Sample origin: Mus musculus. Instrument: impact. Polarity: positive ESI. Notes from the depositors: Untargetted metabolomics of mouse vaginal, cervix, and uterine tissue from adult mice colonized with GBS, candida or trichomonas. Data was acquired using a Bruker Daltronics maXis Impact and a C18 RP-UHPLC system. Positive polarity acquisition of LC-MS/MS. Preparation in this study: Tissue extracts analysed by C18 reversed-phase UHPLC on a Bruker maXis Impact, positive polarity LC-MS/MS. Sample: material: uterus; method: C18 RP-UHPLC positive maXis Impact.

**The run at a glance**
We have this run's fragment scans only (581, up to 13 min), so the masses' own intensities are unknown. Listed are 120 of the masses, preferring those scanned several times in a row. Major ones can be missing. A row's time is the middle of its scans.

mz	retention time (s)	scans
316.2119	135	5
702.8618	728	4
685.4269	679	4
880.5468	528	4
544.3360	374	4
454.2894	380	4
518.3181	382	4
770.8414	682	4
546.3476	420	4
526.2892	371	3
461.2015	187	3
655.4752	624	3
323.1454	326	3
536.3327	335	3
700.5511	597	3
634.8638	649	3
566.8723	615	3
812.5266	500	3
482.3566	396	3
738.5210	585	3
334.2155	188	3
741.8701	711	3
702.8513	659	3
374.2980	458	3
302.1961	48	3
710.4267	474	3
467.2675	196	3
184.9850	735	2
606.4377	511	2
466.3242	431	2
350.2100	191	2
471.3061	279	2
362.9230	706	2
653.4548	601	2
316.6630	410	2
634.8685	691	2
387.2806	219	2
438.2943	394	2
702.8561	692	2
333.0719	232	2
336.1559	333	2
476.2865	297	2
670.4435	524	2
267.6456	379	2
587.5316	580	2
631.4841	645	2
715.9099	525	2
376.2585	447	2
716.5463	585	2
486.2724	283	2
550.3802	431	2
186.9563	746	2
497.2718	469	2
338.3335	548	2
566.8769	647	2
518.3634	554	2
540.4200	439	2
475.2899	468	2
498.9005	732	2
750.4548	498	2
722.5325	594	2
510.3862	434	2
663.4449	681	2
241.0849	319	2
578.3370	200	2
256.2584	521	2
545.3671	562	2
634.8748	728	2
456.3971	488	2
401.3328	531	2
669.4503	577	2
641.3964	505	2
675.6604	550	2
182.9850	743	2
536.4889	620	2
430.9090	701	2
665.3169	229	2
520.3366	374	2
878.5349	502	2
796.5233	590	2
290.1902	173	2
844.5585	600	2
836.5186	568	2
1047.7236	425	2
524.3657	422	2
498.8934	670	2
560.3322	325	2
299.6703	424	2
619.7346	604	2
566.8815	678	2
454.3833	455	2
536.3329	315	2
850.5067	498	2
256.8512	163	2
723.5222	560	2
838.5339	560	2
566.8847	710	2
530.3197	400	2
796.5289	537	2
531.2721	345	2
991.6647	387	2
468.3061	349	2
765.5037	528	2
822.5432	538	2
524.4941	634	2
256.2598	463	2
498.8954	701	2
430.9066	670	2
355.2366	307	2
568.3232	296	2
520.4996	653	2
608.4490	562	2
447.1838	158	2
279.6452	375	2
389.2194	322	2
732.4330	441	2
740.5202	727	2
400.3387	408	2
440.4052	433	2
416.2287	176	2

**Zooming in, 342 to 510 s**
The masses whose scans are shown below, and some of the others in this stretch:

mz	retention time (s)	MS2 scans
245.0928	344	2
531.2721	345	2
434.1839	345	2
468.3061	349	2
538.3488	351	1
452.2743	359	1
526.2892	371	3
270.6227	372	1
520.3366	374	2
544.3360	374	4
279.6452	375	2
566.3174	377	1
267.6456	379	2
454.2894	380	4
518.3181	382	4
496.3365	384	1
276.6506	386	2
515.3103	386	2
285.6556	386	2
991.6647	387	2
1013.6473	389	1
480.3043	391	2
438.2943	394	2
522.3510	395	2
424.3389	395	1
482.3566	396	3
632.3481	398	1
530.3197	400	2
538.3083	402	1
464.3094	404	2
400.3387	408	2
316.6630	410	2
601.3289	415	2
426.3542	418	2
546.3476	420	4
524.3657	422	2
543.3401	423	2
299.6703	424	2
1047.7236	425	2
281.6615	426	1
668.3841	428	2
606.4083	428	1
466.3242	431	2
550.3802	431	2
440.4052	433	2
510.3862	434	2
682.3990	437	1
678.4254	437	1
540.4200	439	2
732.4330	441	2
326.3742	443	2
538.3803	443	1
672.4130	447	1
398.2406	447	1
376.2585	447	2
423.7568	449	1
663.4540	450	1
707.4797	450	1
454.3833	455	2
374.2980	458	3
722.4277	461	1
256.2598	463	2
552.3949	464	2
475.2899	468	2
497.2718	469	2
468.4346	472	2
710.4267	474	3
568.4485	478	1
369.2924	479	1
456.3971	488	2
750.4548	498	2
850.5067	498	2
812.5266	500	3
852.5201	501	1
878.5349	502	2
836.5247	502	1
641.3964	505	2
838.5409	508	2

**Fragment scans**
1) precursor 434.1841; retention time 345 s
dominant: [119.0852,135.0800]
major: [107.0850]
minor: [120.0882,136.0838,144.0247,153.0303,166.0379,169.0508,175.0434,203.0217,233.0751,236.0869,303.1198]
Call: By mass alone: 119.0852 C9H11+, 107.0850 C8H11+. No confident formula. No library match.

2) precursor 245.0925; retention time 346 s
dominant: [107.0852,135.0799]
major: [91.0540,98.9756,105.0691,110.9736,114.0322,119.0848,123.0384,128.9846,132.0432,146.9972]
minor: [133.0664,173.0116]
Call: By mass alone: 119.0848 C9H11+, 107.0852 C8H11+, 105.0691 C8H9+, 91.0540 C7H7+. No confident formula. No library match.

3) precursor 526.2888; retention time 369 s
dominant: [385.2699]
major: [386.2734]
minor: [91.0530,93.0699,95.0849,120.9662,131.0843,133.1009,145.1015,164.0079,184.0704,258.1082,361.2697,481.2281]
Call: Ion formula C27H45NO7P+; adduct and structure open.

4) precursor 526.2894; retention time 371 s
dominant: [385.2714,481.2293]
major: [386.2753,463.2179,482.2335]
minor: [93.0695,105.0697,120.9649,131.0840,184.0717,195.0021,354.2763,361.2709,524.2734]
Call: Tentative composition C27H45NO7P+. Confidence 0.84. Likely class: Glycerophospholipids.
Peak assignments: 93.0695 C7H9+ | 105.0697 C8H9+ | 131.0840 C10H11+ | 361.2709 C23H37O3+ | 385.2714 C25H37O3+ | 481.2293 C25H38O7P+

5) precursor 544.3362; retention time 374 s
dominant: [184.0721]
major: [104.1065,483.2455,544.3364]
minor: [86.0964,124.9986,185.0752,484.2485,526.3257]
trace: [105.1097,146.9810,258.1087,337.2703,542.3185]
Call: Likely the lipid LPC 20:4 (C28H50NO7P, [M+H]+). Confidence 0.88.
Peak assignments: 86.0964 C5H12N+ | 104.1065 C5H14NO+ | 124.9986 C2H6O4P+ | 526.3257 C28H49NO6P+ | 544.3364 C28H51NO7P+ (precursor)

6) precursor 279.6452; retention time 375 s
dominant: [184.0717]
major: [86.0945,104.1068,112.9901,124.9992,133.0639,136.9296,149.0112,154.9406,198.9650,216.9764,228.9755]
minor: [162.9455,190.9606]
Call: No confident formula. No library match.

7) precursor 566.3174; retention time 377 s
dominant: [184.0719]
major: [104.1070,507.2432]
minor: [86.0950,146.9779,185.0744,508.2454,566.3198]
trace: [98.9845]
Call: Comes out with scan 5, and together they fit one molecule, C28H50NO7P, as [M+H]+ there and [M+Na]+ here. The ion is then C28H50NNaO7P+.
Peak assignments: 86.0950 C5H12N+ | 104.1070 C5H14NO+ | 507.2432 C25H41NaO7P+ | 566.3198 C28H50NNaO7P+ (precursor)

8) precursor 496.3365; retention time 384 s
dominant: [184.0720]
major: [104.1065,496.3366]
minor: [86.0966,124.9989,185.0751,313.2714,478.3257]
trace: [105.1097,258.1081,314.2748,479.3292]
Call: Fragments are those of a lysophosphatidylcholine. Mass fits LPC 16:0, C24H50NO7P, as [M+H]+.
Peak assignments: 86.0966 C5H12N+ | 104.1065 C5H14NO+ | 124.9989 C2H6O4P+ | 313.2714 C19H37O3+ | 478.3257 C24H49NO6P+ | 496.3366 C24H51NO7P+ (precursor)

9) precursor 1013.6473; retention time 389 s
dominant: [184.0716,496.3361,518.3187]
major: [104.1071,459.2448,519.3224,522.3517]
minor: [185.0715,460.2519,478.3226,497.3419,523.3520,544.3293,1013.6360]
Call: Appears at about the same time as scan 8, and the two masses fit one molecule, C24H50NO7P, as [M+H]+ there and [2M+Na]+ here. So this ion is probably C48H100N2NaO14P2+.
Peak assignments: 104.1071 C5H14NO+

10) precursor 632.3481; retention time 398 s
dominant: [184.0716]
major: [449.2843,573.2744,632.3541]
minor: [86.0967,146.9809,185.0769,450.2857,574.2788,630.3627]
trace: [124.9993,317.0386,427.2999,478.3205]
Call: Ion formula C29H56NNaO10P+; adduct and structure open. Confidence 0.99. Likely class: Glycerophospholipids.
Peak assignments: 86.0967 C5H12N+ | 146.9809 C2H5NaO4P+ | 573.2744 C26H47NaO10P+ | 632.3541 C29H56NNaO10P+ (precursor)

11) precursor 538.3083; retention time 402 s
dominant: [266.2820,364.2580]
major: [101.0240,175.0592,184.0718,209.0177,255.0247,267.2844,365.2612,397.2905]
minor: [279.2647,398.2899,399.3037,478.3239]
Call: Tentative composition C25H49NO9P+. Confidence 0.62.
Peak assignments: 175.0592 C7H11O5+ | 255.0247 C7H12O8P+ | 266.2820 C18H36N+ | 279.2647 C19H35O+ | 364.2580 C18H39NO4P+ | 397.2905 C23H41O5+ | 398.2899 C22H40NO5+

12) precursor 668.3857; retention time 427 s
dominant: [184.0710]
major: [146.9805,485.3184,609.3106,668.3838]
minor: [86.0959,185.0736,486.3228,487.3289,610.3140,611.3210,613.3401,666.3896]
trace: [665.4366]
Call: Ion formula C33H60NNaO9P+; adduct and structure open. Confidence 0.93. Likely class: Glycerophospholipids.
Peak assignments: 86.0959 C5H12N+ | 146.9805 C2H5NaO4P+ | 609.3106 C30H51NaO9P+ | 613.3401 C30H55NaO9P+ | 668.3838 C33H60NNaO9P+ (precursor)

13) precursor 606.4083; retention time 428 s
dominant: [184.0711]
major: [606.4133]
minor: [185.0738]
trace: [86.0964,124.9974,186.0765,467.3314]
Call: Ion formula C31H61NO8P+; adduct and structure open. Confidence 0.94. Likely class: Glycerophospholipids.

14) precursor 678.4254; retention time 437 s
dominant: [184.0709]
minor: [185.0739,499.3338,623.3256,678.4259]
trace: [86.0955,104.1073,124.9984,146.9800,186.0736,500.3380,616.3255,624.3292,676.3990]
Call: Tentative composition C34H65NO10P+. Confidence 0.70.

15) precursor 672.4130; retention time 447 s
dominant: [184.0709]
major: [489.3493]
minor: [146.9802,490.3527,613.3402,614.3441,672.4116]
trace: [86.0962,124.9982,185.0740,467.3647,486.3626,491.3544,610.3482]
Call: Tentative composition C33H64NNaO9P+. Confidence 0.63.
Peak assignments: 146.9802 C2H5NaO4P+ | 613.3402 C30H55NaO9P+ | 672.4116 C33H64NNaO9P+ (precursor)

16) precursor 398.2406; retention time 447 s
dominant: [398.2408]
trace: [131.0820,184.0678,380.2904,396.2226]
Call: Ion formula C26H33NNaO+; adduct and structure open. This ion alone may not settle the call.

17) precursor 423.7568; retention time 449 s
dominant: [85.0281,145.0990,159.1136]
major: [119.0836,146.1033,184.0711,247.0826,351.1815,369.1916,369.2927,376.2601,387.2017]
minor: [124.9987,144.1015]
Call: By mass alone: 85.0281 C4H5O2+. No confident formula. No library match.

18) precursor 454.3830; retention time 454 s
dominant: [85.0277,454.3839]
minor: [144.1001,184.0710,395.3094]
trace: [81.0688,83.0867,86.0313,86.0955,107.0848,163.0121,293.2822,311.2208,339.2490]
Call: A weak lead: CAR 20:1, C27H52NO4, [M]+. Confidence 0.60.
Peak assignments: 85.0277 C4H5O2+ | 86.0955 C5H12N+ | 144.1001 C7H14NO2+ | 293.2822 C20H37O+ | 454.3839 C27H52NO4+ (precursor)

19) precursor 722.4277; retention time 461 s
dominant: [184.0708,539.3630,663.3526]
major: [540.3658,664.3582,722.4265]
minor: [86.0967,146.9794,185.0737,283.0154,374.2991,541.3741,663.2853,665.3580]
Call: Precursor loses C3H9N to 663.3526. By mass alone: 86.0967 C5H12N+. No confident formula. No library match.

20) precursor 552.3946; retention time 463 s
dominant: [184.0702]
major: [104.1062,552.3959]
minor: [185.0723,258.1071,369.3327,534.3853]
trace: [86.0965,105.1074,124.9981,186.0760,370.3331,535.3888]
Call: Ion formula C28H59NO7P+; adduct and structure open.

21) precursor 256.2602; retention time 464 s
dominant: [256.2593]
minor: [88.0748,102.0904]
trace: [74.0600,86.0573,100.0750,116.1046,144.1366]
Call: Candidate ion formulas, none certain: C16H34NO+ 0.49. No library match.

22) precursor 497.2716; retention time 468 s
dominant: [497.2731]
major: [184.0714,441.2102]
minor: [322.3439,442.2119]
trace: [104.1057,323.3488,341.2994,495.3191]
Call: Precursor loses C4H8 to 441.2102. By mass alone: 104.1057 C5H14NO+. No confident formula. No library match.

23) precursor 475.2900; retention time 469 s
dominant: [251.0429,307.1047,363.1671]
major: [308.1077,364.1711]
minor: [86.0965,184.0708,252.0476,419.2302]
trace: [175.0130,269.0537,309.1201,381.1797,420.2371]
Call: Tentative composition C28H44O4P+. A better scan would help confirm this. Some main peaks are unassigned, so the spectrum may be mixed.

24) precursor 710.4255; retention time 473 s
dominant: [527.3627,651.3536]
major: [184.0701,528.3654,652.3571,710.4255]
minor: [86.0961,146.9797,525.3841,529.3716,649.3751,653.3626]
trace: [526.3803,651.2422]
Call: Precursor loses C3H9N to 651.3536. By mass alone: 86.0961 C5H12N+. No confident formula. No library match.

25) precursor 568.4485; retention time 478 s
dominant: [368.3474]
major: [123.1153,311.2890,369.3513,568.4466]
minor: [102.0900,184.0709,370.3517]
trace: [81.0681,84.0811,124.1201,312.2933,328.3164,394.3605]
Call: Tentative composition C33H62NO6+. A better scan would help confirm this.

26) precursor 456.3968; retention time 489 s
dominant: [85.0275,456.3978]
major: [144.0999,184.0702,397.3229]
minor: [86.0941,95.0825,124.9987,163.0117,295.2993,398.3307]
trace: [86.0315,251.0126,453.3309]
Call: Precursor loses C3H9N to 397.3229. By mass alone: 85.0275 C4H5O2+. No confident formula. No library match.

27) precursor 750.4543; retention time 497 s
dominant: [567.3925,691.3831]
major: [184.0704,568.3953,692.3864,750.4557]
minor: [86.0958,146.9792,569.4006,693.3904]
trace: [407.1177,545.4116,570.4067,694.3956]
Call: Precursor loses C3H9N to 691.3831. By mass alone: 86.0958 C5H12N+. No confident formula. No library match.

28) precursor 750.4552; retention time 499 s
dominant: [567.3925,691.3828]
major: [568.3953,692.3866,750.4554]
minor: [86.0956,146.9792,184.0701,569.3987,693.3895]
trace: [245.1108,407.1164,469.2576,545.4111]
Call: Precursor loses C3H9N to 691.3828. By mass alone: 86.0956 C5H12N+. No confident formula. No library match.

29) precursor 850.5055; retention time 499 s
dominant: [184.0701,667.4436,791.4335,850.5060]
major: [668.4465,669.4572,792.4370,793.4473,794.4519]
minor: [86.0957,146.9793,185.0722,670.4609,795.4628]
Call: Precursor loses C3H9N to 791.4335. By mass alone: 86.0957 C5H12N+. No confident formula. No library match.

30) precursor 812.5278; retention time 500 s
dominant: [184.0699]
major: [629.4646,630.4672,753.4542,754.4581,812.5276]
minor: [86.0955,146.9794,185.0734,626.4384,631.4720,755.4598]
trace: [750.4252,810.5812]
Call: Tentative composition C42H80NNaO10P+. Confidence 0.62. Likely class: Glycerophospholipids.
Peak assignments: 86.0955 C5H12N+ | 626.4384 C31H65NO9P+ | 812.5276 C42H80NNaO10P+ (precursor)

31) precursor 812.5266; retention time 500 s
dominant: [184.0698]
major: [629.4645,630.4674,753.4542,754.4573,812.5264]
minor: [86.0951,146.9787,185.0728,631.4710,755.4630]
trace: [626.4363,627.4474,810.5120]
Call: Precursor loses C3H9N to 753.4542. By mass alone: 86.0951 C5H12N+. No confident formula. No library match.

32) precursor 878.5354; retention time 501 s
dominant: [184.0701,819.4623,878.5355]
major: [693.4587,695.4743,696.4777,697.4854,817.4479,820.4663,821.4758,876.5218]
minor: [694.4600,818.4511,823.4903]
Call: Precursor loses C3H9N to 819.4623. No confident formula. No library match.

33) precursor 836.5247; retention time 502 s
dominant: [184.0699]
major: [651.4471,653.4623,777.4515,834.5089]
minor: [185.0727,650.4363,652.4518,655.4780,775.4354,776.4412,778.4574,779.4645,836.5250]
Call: Precursor loses C3H9N to 777.4515. No confident formula. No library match.

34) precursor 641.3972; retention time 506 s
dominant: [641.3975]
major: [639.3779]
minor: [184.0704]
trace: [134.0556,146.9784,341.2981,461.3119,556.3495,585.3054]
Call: Tentative composition C36H58NaO8+. A better scan would help confirm this.

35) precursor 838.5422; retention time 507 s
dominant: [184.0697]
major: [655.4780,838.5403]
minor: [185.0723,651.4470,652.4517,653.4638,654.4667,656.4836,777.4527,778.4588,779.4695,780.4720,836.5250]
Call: Tentative composition C46H79NO10P+. What was isolated is the M+2 isotope of that ion.

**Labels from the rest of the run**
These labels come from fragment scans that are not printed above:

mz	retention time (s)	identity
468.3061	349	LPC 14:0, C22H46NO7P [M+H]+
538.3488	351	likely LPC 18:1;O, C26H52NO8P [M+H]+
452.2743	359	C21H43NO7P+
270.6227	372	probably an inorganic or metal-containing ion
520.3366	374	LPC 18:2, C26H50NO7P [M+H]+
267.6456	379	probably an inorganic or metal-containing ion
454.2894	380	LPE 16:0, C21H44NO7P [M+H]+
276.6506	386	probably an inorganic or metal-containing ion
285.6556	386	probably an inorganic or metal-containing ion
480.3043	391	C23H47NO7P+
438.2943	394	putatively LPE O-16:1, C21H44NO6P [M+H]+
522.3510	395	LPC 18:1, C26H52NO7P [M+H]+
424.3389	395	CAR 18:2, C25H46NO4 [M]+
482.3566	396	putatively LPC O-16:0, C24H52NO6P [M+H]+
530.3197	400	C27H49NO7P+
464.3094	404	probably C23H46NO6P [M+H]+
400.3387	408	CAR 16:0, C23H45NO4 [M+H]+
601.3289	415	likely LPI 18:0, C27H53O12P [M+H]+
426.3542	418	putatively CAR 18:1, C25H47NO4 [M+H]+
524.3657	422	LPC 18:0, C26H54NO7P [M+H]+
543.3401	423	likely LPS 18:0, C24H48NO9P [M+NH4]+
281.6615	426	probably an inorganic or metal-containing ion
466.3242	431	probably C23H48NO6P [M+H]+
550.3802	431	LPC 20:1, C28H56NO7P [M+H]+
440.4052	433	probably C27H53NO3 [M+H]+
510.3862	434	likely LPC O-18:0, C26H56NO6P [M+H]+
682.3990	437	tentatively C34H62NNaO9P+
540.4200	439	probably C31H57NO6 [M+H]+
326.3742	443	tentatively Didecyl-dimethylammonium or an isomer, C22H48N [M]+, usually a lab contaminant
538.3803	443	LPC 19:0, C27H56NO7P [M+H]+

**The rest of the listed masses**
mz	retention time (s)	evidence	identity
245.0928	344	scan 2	unassigned
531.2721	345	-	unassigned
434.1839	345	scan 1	unassigned
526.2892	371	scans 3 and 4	probably C27H45NO7P+
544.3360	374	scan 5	likely LPC 20:4, C28H50NO7P [M+H]+
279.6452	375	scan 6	unassigned
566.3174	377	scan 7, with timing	probably [M+Na]+ of the molecule that gives 544.3360 (likely LPC 20:4)
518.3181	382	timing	probably [M+Na]+ of the molecule that gives 496.3365 (LPC 16:0)
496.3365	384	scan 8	LPC 16:0, C24H50NO7P [M+H]+
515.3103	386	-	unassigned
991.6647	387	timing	probably [2M+H]+ of the molecule that gives 496.3365 (LPC 16:0)
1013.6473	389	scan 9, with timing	probably [2M+Na]+ of the molecule that gives 496.3365 (LPC 16:0)
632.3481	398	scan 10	C29H56NNaO10P+
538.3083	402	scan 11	tentatively C25H49NO9P+
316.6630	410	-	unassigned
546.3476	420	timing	probably [M+Na]+ of the molecule that gives 524.3657 (LPC 18:0)
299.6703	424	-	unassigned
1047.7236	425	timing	probably [2M+H]+ of the molecule that gives 524.3657 (LPC 18:0)
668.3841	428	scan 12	C33H60NNaO9P+
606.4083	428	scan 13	C31H61NO8P+
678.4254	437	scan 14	tentatively C34H65NO10P+
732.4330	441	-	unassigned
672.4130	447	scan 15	tentatively C33H64NNaO9P+
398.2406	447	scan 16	probably C26H33NNaO+
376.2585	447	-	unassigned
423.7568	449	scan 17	unassigned
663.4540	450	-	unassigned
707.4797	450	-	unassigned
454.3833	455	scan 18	tentatively CAR 20:1, C27H52NO4 [M]+
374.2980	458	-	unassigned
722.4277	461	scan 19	unassigned
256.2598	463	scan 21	unassigned
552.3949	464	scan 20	probably C28H59NO7P+
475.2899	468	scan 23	tentatively C28H44O4P+ (the spectrum may be mixed)
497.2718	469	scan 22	unassigned
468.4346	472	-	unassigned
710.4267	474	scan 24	unassigned
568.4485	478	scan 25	tentatively C33H62NO6+
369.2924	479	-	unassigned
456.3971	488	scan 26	unassigned
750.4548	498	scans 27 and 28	unassigned
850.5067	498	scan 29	unassigned
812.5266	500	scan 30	tentatively C42H80NNaO10P+
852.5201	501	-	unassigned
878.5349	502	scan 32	unassigned
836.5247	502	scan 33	unassigned
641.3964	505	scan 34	tentatively C36H58NaO8+
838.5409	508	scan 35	perhaps an isotope peak of C46H79NO10P+

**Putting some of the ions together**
- At 374 s, 2 masses probably come from one molecule, likely LPC 20:4 (C28H50NO7P): 544.3360 [M+H]+ and 566.3174 [M+Na]+.
- At 384 s, 4 masses probably come from one molecule, LPC 16:0 (C24H50NO7P): 496.3365 [M+H]+, 518.3181 [M+Na]+, 991.6647 [2M+H]+ and 1013.6473 [2M+Na]+.
- At 422 s, 3 masses probably come from one molecule, LPC 18:0 (C26H54NO7P): 524.3657 [M+H]+, 546.3476 [M+Na]+ and 1047.7236 [2M+H]+.